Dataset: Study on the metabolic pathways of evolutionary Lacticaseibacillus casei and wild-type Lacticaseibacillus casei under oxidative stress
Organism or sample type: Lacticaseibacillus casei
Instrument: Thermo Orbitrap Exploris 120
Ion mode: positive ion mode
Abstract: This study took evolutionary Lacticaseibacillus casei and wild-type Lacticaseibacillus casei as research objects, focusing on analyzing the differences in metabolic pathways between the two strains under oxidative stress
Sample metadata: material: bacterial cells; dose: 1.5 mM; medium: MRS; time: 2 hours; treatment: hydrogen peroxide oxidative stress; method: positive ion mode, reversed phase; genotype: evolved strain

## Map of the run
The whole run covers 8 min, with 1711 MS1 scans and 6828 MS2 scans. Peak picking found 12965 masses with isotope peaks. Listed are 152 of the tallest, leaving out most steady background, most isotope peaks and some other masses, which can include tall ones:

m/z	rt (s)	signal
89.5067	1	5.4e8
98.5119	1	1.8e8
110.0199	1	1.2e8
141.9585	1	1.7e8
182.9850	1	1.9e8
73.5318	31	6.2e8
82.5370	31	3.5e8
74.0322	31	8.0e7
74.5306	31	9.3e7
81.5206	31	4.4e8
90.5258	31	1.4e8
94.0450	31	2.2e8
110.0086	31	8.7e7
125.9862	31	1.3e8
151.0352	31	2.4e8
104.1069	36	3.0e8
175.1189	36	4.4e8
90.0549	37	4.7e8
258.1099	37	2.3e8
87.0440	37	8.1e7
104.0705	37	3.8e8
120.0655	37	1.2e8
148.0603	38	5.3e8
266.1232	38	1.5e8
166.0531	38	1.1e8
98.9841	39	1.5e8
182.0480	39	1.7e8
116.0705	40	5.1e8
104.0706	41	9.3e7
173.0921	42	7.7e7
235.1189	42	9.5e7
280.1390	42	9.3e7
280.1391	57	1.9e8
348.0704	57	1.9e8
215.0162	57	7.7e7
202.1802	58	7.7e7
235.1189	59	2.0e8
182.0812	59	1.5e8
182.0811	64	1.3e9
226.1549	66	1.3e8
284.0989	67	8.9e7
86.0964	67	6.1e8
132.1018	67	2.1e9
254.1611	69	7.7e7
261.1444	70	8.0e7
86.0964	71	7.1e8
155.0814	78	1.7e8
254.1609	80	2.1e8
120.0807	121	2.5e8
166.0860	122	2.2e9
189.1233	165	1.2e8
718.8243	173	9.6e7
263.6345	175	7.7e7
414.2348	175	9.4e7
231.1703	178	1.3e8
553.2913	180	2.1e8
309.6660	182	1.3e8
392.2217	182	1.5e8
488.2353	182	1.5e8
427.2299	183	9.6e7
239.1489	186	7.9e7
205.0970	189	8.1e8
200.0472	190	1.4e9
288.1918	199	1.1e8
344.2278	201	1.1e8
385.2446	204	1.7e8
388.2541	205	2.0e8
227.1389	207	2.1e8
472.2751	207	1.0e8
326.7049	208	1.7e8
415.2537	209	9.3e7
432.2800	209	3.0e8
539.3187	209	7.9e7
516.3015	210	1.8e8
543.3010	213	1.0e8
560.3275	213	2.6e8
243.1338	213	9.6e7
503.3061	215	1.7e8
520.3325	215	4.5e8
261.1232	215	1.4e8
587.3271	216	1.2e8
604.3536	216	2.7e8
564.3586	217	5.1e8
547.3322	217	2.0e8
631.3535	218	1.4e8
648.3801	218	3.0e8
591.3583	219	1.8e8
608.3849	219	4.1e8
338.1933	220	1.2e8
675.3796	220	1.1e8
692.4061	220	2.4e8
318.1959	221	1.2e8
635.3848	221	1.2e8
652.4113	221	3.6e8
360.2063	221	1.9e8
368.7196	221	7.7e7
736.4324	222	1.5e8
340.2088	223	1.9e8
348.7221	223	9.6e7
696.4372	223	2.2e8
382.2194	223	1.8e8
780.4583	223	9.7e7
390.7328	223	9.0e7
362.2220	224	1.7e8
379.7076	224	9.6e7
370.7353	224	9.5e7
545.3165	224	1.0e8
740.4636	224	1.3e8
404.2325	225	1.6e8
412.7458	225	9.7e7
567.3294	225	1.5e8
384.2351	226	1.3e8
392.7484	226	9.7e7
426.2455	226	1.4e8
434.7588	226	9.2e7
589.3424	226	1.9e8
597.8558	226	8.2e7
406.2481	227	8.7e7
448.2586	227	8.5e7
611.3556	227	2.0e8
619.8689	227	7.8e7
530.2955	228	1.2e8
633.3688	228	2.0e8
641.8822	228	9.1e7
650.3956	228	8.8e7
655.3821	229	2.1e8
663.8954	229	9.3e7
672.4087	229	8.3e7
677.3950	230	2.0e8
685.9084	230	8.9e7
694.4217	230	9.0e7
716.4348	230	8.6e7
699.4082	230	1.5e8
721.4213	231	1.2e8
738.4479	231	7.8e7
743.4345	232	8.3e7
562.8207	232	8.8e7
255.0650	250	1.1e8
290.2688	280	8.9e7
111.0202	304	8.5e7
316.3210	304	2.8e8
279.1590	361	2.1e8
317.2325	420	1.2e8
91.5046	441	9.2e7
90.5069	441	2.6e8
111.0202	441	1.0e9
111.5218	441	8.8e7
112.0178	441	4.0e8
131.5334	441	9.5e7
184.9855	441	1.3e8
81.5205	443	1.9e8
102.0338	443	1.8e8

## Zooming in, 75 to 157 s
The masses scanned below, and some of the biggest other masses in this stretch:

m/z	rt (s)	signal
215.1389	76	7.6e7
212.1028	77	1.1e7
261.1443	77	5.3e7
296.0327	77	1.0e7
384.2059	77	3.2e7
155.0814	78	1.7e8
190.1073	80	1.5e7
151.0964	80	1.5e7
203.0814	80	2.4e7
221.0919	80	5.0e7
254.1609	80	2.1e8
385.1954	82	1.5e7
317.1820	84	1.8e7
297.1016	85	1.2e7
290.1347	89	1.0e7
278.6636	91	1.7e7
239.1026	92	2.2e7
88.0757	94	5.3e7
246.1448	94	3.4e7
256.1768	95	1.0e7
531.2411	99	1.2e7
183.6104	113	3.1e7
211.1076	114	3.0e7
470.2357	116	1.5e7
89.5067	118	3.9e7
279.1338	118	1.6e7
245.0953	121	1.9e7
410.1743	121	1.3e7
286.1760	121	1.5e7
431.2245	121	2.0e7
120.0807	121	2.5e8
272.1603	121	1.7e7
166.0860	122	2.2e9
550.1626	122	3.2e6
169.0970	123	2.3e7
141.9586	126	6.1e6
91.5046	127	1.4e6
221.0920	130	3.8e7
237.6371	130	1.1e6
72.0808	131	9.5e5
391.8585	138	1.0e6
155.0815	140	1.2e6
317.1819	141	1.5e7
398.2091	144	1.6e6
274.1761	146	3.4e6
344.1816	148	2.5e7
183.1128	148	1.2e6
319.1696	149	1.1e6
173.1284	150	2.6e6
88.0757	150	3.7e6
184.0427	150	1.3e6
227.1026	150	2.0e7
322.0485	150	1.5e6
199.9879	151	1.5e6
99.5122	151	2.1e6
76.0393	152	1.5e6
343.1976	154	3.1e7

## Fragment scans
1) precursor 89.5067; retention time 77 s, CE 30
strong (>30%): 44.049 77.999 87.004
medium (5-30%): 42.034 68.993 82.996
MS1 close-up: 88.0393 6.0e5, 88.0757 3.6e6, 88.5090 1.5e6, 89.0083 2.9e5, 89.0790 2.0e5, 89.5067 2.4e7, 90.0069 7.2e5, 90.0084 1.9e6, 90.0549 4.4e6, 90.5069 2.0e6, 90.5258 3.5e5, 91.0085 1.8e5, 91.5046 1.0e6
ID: Unknown.

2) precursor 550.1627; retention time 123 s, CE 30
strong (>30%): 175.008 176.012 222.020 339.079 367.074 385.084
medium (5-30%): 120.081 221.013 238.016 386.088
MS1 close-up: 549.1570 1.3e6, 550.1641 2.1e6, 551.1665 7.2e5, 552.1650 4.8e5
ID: Small ions: 120.081 C8H10N+.

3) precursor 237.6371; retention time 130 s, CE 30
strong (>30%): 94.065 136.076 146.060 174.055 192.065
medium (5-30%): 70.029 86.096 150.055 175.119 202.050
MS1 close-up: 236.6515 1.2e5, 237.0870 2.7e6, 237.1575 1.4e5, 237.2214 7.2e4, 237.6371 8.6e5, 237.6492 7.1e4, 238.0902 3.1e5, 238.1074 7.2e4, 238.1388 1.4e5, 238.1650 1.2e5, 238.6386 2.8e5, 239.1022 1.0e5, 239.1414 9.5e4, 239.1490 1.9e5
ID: Unassigned. The spectrum may be mixed.

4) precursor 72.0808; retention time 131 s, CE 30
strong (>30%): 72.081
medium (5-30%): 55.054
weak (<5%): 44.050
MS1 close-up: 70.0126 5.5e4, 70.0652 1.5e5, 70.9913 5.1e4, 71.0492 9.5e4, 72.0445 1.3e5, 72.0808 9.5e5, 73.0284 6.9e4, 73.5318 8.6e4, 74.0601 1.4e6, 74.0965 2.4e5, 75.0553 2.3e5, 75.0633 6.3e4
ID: Ion formula C4H10N+; adduct and structure open. Possibly formed in the source.
Annotated peaks:
44.050 C2H6N+ (loss of C2H4)
55.054 C4H7+ (loss of NH3)
72.081 precursor

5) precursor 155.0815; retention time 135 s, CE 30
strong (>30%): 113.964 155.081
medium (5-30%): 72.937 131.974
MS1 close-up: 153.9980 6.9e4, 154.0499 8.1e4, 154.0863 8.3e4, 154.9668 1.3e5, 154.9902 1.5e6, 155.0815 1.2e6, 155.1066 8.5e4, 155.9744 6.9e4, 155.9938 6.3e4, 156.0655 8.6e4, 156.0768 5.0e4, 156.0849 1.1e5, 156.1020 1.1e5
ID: Best ion formula, uncertain: C7H11N2O2+. Another ion of the same compound would help confirm this. Some main peaks are unassigned, so the spectrum may be mixed. The spectrum may be mixed.

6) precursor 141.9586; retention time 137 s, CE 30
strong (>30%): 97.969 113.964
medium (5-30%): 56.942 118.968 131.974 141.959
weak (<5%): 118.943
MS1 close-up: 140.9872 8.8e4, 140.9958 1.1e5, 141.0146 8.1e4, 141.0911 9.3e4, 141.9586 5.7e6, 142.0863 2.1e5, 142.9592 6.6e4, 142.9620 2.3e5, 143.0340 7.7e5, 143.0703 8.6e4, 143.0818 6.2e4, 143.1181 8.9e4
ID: Likely inorganic or metal-containing ion.

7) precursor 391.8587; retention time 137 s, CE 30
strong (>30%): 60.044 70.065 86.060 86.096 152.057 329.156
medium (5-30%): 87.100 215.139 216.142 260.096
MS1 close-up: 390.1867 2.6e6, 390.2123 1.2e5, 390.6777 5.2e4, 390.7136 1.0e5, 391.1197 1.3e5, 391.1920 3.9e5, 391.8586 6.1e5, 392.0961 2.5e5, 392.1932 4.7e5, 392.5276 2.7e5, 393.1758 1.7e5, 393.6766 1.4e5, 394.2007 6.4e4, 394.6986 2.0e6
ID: Small ions: 86.096 C5H12N+, 86.060 C4H8NO+, 70.065 C4H8N+, 60.044 C2H6NO+. Often a marker: 86.096 (leucine or isoleucine immonium), 70.065 (proline immonium); isomers are possible. The spectrum may be mixed.

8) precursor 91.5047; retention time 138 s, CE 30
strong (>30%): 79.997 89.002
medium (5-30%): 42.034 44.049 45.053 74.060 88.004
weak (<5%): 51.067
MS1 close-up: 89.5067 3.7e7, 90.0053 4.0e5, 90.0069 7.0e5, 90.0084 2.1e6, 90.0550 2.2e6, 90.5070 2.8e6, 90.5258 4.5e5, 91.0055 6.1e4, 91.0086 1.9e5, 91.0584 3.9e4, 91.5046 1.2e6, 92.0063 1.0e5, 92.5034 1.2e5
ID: Unassigned.

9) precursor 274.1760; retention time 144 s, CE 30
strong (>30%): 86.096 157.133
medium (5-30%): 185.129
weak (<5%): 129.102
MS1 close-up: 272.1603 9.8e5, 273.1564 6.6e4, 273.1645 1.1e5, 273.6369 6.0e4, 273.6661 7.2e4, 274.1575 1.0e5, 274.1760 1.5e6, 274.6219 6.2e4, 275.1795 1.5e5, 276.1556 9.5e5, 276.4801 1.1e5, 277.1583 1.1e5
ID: Ion C12H24N3O4+, likely [M+H]+ of C12H23N3O4; structure open.
Annotated peaks:
86.096 C5H12N+
129.102 C6H13N2O+
157.133 C8H17N2O+
185.129 C9H17N2O2+ (loss of C3H7NO2)
Structure candidates for C12H23N3O4 [M+H]+, most likely first:
Ile-Ala-Ala, CCC(C)C(N)C(=O)NC(C)C(=O)NC(C)C(=O)O, p=0.13
Leu-Ala-Ala, CC(C)CC(N)C(=O)NC(C)C(=O)NC(C)C(=O)O, p=0.07
Ala-Ile-Ala, CCC(C)C(NC(=O)C(C)N)C(=O)NC(C)C(=O)O, p=0.05
Ala-Leu-Ala, CC(C)CC(NC(=O)C(C)N)C(=O)NC(C)C(=O)O, p=0.03
other, p=0.72

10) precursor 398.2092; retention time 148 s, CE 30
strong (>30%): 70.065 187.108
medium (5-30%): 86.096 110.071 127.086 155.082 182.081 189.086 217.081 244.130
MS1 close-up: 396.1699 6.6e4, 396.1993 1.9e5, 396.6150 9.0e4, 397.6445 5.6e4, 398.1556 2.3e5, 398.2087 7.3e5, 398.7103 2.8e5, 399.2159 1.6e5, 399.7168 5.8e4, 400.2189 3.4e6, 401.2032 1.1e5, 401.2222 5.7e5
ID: Small ions: 155.082 C7H11N2O2+, 127.086 C6H11N2O+, 110.071 C5H8N3+, 86.096 C5H12N+, 70.065 C4H8N+. Often a marker: 70.065 (proline immonium); isomers are possible.

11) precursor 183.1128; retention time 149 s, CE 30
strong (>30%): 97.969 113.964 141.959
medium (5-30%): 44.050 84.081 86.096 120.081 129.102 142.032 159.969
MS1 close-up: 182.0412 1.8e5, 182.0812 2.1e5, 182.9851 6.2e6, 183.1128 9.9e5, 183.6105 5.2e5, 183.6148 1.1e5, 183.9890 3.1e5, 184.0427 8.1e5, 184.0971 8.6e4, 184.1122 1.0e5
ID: Best ion formula, uncertain: C9H15N2O2+. This spectrum alone may not be enough to confirm it. Some main peaks are unassigned, so the spectrum may be mixed. The spectrum may be mixed.

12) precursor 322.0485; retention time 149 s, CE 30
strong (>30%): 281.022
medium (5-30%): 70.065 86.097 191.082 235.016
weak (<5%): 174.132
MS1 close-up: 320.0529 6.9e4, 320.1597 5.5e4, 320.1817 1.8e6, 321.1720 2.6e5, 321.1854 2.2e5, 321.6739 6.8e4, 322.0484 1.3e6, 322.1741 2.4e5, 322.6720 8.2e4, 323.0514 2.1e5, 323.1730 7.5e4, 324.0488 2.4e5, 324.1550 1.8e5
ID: Small ions: 86.097 C5H12N+, 70.065 C4H8N+.

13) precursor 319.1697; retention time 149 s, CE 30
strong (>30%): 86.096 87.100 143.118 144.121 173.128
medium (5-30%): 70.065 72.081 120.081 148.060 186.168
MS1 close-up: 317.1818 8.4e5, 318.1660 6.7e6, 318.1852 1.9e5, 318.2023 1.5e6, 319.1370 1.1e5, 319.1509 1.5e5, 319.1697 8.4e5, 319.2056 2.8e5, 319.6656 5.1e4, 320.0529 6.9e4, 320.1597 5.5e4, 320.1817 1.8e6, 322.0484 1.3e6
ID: Ion C13H24N3O6+, likely [M+H]+ of C13H23N3O6; structure open. What was isolated is the M+1 isotope of that ion.

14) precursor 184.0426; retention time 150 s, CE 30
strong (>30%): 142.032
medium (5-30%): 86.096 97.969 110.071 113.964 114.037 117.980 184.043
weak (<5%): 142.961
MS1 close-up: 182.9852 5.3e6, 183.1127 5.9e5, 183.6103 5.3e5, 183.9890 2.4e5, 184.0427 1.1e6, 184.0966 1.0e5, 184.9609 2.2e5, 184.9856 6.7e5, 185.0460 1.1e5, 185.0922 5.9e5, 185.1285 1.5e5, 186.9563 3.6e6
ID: Best ion formula, uncertain: C8H10NO2S+.
Annotated peaks:
97.969 C3NOS+ (loss of C5H10O)
113.964 C3NO2S+ (loss of C5H10)
114.037 C5H8NS+ (loss of C3H2O2)
142.032 C6H8NOS+ (loss of C2H2O)
184.043 precursor

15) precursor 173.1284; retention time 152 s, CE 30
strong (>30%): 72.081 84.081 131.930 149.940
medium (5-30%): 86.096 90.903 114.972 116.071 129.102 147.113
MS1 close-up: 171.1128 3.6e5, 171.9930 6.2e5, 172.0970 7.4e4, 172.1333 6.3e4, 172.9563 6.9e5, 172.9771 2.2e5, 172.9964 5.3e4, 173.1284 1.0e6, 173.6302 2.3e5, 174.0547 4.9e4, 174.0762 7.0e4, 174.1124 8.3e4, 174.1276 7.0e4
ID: Ion formula C8H17N2O2+; adduct and structure open. Possibly formed in the source. The spectrum may be mixed.
Annotated peaks:
72.081 C4H10N+
84.081 C5H10N+ (loss of C3H7NO2)
86.096 C5H12N+ (loss of C3H5NO2)
116.071 C5H10NO2+ (loss of C3H7N)
129.102 C6H13N2O+ (loss of C2H4O)
147.113 C6H15N2O2+ (loss of C2H2)

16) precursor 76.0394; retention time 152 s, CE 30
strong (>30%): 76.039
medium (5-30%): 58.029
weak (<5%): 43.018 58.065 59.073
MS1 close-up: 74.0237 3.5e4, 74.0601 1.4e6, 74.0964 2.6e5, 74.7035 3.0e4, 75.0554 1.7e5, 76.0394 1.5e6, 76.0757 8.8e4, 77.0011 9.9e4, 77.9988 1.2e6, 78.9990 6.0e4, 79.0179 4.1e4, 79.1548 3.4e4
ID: Tentatively Acetohydroxamic acid, CC(=O)NO (C2H5NO2, [M+H]+). Likely class: Carboxylic acids and derivatives.
Annotated peaks:
58.029 C2H4NO+ (loss of H2O)
76.039 precursor
Structure candidates for C2H5NO2 [M+H]+, most likely first:
Acetohydroxamic acid, CC(=O)NO, p=0.54
Glycine, NCC(=O)O, p=0.06
other, p=0.40

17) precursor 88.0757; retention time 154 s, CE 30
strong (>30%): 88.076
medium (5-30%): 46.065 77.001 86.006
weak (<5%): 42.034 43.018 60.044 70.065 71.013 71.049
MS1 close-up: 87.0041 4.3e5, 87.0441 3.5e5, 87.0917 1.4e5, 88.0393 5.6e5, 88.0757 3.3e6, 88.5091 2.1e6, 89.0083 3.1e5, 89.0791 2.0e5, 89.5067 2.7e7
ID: Ion C4H10NO+, likely [M+H]+ of C4H9NO; structure open.

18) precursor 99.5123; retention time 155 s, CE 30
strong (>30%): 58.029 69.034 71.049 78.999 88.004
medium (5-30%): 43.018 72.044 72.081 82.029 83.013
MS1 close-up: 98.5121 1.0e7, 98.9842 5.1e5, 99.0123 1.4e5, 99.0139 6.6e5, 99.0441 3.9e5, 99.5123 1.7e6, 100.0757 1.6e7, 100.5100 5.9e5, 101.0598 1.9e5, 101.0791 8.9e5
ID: No confident match or formula. The spectrum may be mixed.

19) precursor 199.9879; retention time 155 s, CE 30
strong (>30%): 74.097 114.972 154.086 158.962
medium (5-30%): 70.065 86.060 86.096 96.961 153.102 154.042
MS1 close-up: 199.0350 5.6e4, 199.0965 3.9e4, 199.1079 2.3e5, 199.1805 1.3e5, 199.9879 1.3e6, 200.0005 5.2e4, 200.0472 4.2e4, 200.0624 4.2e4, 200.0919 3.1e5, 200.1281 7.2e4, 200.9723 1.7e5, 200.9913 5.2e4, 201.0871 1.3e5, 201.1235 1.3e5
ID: Likely metal adduct ion.

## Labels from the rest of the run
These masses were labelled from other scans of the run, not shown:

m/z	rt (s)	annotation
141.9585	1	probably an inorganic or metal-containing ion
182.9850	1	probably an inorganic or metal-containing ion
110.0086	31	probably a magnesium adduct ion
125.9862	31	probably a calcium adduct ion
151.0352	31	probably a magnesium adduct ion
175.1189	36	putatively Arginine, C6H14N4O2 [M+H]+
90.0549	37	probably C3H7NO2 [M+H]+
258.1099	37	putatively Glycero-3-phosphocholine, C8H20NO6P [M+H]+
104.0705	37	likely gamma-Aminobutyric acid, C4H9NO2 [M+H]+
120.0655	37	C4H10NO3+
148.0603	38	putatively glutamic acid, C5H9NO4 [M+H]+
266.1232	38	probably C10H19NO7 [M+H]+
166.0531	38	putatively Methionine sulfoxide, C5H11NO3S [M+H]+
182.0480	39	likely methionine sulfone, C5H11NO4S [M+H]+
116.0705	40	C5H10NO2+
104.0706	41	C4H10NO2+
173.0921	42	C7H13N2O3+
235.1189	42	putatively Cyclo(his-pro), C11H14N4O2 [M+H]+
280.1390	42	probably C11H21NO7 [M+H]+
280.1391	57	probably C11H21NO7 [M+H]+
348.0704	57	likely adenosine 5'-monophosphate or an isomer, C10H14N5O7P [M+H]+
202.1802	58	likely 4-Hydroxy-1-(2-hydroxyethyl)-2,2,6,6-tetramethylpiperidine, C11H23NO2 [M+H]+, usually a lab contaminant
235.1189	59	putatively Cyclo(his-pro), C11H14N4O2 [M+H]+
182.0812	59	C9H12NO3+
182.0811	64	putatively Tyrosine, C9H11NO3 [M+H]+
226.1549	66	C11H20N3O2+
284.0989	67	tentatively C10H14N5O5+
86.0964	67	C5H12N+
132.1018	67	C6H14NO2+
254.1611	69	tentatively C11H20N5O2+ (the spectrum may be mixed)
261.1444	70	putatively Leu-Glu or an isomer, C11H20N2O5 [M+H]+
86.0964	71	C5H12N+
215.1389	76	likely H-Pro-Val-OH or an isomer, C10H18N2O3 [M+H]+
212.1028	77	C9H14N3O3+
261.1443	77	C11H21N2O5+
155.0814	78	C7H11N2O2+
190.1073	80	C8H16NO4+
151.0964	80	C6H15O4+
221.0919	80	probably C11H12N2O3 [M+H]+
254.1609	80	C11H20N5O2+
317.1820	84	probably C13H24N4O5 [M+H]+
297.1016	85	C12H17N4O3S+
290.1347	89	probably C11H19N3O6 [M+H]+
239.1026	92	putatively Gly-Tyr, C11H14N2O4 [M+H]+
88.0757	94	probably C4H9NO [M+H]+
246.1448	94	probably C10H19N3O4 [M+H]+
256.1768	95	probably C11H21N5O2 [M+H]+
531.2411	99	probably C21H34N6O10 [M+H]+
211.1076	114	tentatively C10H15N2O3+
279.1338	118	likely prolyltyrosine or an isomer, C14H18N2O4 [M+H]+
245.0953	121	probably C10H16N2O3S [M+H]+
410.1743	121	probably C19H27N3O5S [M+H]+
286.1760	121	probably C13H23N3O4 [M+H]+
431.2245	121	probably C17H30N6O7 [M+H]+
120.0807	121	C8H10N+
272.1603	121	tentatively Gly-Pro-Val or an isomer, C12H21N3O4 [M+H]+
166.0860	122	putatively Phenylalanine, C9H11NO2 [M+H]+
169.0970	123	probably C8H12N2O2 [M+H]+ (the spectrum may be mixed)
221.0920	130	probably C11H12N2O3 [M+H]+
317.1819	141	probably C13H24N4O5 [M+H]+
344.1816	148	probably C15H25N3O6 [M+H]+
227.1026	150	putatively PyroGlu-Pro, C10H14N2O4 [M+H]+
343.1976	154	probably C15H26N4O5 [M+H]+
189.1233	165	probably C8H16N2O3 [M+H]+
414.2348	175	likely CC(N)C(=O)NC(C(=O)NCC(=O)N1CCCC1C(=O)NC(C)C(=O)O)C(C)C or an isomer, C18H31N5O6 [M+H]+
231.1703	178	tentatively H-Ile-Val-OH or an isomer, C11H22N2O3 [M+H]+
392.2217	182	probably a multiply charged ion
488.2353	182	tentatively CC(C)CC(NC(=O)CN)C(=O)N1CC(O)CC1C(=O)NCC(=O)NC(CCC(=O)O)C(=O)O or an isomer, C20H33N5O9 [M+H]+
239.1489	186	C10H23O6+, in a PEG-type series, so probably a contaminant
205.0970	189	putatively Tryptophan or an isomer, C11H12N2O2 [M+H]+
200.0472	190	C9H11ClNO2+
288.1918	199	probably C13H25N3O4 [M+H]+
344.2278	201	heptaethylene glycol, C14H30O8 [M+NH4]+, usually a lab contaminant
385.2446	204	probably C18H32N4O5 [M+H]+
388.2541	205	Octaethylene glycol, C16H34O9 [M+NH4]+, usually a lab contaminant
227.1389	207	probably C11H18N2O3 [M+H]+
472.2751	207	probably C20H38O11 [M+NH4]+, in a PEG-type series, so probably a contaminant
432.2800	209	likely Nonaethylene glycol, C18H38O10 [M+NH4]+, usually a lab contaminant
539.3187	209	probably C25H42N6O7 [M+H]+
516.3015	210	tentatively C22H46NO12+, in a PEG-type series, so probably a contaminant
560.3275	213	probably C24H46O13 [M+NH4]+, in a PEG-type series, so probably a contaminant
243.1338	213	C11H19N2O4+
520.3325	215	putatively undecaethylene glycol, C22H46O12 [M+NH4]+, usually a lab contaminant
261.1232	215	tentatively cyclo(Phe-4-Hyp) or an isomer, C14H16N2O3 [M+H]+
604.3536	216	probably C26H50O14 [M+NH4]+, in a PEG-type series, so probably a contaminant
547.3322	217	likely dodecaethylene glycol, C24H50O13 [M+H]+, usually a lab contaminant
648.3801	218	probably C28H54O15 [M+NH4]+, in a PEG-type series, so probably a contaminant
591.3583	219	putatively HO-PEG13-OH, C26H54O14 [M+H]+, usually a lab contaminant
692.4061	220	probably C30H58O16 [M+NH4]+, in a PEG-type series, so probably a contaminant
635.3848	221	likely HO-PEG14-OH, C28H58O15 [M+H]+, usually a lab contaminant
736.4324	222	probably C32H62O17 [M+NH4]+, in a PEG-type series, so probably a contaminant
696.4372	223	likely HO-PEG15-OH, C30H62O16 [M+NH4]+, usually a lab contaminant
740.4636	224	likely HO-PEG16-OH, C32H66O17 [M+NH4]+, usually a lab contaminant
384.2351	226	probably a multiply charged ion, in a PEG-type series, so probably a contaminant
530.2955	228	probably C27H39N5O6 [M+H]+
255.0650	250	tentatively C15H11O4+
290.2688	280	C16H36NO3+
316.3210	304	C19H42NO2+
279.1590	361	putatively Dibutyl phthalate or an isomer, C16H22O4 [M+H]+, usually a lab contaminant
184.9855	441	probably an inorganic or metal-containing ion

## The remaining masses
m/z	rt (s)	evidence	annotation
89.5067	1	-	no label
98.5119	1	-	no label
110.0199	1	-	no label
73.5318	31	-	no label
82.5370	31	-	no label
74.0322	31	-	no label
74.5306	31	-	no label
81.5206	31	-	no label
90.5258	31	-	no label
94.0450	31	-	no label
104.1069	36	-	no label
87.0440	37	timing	probably [M+H-NH3]+ of the molecule that gives 104.0705 (likely gamma-Aminobutyric acid)
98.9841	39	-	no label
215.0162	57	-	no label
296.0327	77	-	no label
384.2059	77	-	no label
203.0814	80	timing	probably [M+H-H2O]+ of the molecule that gives 221.0919 (C11H12N2O3)
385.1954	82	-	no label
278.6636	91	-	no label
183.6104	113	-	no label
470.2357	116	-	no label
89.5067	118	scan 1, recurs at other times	no label (perhaps background, or a peak's tail)
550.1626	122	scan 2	no label
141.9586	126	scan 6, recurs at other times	probably an inorganic or metal-containing ion (perhaps background, or a peak's tail)
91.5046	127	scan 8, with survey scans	probably an isotope peak of 89.5067
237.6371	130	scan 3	no label
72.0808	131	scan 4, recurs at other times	C4H10N+ (perhaps background, or a peak's tail)
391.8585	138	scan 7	no label
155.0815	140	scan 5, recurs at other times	tentatively C7H11N2O2+ (the spectrum may be mixed) (perhaps background, or a peak's tail)
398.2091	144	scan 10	no label
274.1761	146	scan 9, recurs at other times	probably C12H23N3O4 [M+H]+ (perhaps background, or a peak's tail)
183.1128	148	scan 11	tentatively C9H15N2O2+ (the spectrum may be mixed)
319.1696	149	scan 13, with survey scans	probably an isotope peak of 318.1660
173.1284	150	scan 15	C8H17N2O2+ (the spectrum may be mixed)
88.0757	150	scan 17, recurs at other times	probably C4H9NO [M+H]+ (perhaps background, or a peak's tail)
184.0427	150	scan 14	tentatively C8H10NO2S+
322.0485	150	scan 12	no label
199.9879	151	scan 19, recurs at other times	probably a metal adduct ion (perhaps background, or a peak's tail)
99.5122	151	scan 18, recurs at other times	no label (perhaps background, or a peak's tail)
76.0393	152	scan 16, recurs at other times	tentatively Acetohydroxamic acid, C2H5NO2 [M+H]+ (perhaps background, or a peak's tail)
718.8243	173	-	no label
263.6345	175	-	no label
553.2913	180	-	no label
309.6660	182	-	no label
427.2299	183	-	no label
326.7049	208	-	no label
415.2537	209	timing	probably [M+H]+ of the molecule that gives 432.2800 (likely Nonaethylene glycol), usually a lab contaminant
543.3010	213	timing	probably [M+H]+ of the molecule that gives 560.3275 (C24H46O13), in a PEG-type series, so probably a contaminant
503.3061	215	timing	probably [M+H]+ of the molecule that gives 520.3325 (putatively undecaethylene glycol), usually a lab contaminant
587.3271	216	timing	probably [M+H]+ of the molecule that gives 604.3536 (C26H50O14), in a PEG-type series, so probably a contaminant
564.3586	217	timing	probably [M+NH4]+ of the molecule that gives 547.3322 (likely dodecaethylene glycol), usually a lab contaminant
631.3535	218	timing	probably [M+H]+ of the molecule that gives 648.3801 (C28H54O15), in a PEG-type series, so probably a contaminant
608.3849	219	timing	probably [M+NH4]+ of the molecule that gives 591.3583 (putatively HO-PEG13-OH), usually a lab contaminant
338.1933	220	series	likely a PEG-type polymer or detergent, one of a series with steps of C2H4O
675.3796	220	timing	probably [M+H]+ of the molecule that gives 692.4061 (C30H58O16), in a PEG-type series, so probably a contaminant
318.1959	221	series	likely a PEG-type polymer or detergent, one of a series with steps of C2H4O
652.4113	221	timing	probably [M+NH4]+ of the molecule that gives 635.3848 (likely HO-PEG14-OH), usually a lab contaminant
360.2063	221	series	likely a PEG-type polymer or detergent, one of a series with steps of C2H4O
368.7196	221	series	likely a PEG-type polymer or detergent, one of a series with steps of C2H4O
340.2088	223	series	likely a PEG-type polymer or detergent, one of a series with steps of C2H4O
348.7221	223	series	likely a PEG-type polymer or detergent, one of a series with steps of C2H4O
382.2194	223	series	likely a PEG-type polymer or detergent, one of a series with steps of C2H4O
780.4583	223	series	likely a PEG-type polymer or detergent, one of a series with steps of C2H4O
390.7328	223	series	likely a PEG-type polymer or detergent, one of a series with steps of C2H4O
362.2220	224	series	likely a PEG-type polymer or detergent, one of a series with steps of C2H4O
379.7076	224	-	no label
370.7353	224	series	likely a PEG-type polymer or detergent, one of a series with steps of C2H4O
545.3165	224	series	likely a PEG-type polymer or detergent, one of a series with steps of C2H4O
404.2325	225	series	likely a PEG-type polymer or detergent, one of a series with steps of C2H4O
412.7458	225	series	likely a PEG-type polymer or detergent, one of a series with steps of C2H4O
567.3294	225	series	likely a PEG-type polymer or detergent, one of a series with steps of C2H4O
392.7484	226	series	likely a PEG-type polymer or detergent, one of a series with steps of C2H4O
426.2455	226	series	likely a PEG-type polymer or detergent, one of a series with steps of C2H4O
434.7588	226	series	likely a PEG-type polymer or detergent, one of a series with steps of C2H4O
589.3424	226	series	likely a PEG-type polymer or detergent, one of a series with steps of C2H4O
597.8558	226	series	likely a PEG-type polymer or detergent, one of a series with steps of C2H4O
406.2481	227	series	likely a PEG-type polymer or detergent, one of a series with steps of C2H4O
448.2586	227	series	likely a PEG-type polymer or detergent, one of a series with steps of C2H4O
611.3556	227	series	likely a PEG-type polymer or detergent, one of a series with steps of C2H4O
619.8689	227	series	likely a PEG-type polymer or detergent, one of a series with steps of C2H4O
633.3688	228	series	likely a PEG-type polymer or detergent, one of a series with steps of C2H4O
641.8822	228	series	likely a PEG-type polymer or detergent, one of a series with steps of C2H4O
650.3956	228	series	likely a PEG-type polymer or detergent, one of a series with steps of C2H4O
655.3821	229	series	likely a PEG-type polymer or detergent, one of a series with steps of C2H4O
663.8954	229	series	likely a PEG-type polymer or detergent, one of a series with steps of C2H4O
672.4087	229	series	likely a PEG-type polymer or detergent, one of a series with steps of C2H4O
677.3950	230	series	likely a PEG-type polymer or detergent, one of a series with steps of C2H4O
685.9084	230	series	likely a PEG-type polymer or detergent, one of a series with steps of C2H4O
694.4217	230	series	likely a PEG-type polymer or detergent, one of a series with steps of C2H4O
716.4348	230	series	likely a PEG-type polymer or detergent, one of a series with steps of C2H4O
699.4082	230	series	likely a PEG-type polymer or detergent, one of a series with steps of C2H4O
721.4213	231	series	likely a PEG-type polymer or detergent, one of a series with steps of C2H4O
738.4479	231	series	likely a PEG-type polymer or detergent, one of a series with steps of C2H4O
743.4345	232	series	likely a PEG-type polymer or detergent, one of a series with steps of C2H4O
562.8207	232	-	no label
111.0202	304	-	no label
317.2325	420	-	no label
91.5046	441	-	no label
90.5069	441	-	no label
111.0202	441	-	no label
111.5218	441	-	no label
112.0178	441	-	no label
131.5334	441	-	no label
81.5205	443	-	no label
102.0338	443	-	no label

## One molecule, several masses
- At 37 s, 2 masses probably come from one molecule, likely gamma-Aminobutyric acid (C4H9NO2): 104.0705 [M+H]+ and 87.0440 [M+H-NH3]+.
- At 80 s, 2 masses probably come from one molecule, C11H12N2O3: 221.0919 [M+H]+ and 203.0814 [M+H-H2O]+.
- At 209 s, 2 masses probably come from one molecule, likely Nonaethylene glycol (C18H38O10), usually a lab contaminant: 432.2800 [M+NH4]+ and 415.2537 [M+H]+.
- At 213 s, 2 masses probably come from one molecule, C24H46O13, in a PEG-type series, so probably a contaminant: 560.3275 [M+NH4]+ and 543.3010 [M+H]+.
- At 215 s, 2 masses probably come from one molecule, putatively undecaethylene glycol (C22H46O12), usually a lab contaminant: 520.3325 [M+NH4]+ and 503.3061 [M+H]+.
- At 216 s, 2 masses probably come from one molecule, C26H50O14, in a PEG-type series, so probably a contaminant: 604.3536 [M+NH4]+ and 587.3271 [M+H]+.
- At 217 s, 2 masses probably come from one molecule, likely dodecaethylene glycol (C24H50O13), usually a lab contaminant: 547.3322 [M+H]+ and 564.3586 [M+NH4]+.
- At 218 s, 2 masses probably come from one molecule, C28H54O15, in a PEG-type series, so probably a contaminant: 648.3801 [M+NH4]+ and 631.3535 [M+H]+.
- At 219 s, 2 masses probably come from one molecule, putatively HO-PEG13-OH (C26H54O14), usually a lab contaminant: 591.3583 [M+H]+ and 608.3849 [M+NH4]+.
- At 220 s, 2 masses probably come from one molecule, C30H58O16, in a PEG-type series, so probably a contaminant: 692.4061 [M+NH4]+ and 675.3796 [M+H]+.
- At 221 s, 2 masses probably come from one molecule, likely HO-PEG14-OH (C28H58O15), usually a lab contaminant: 635.3848 [M+H]+ and 652.4113 [M+NH4]+.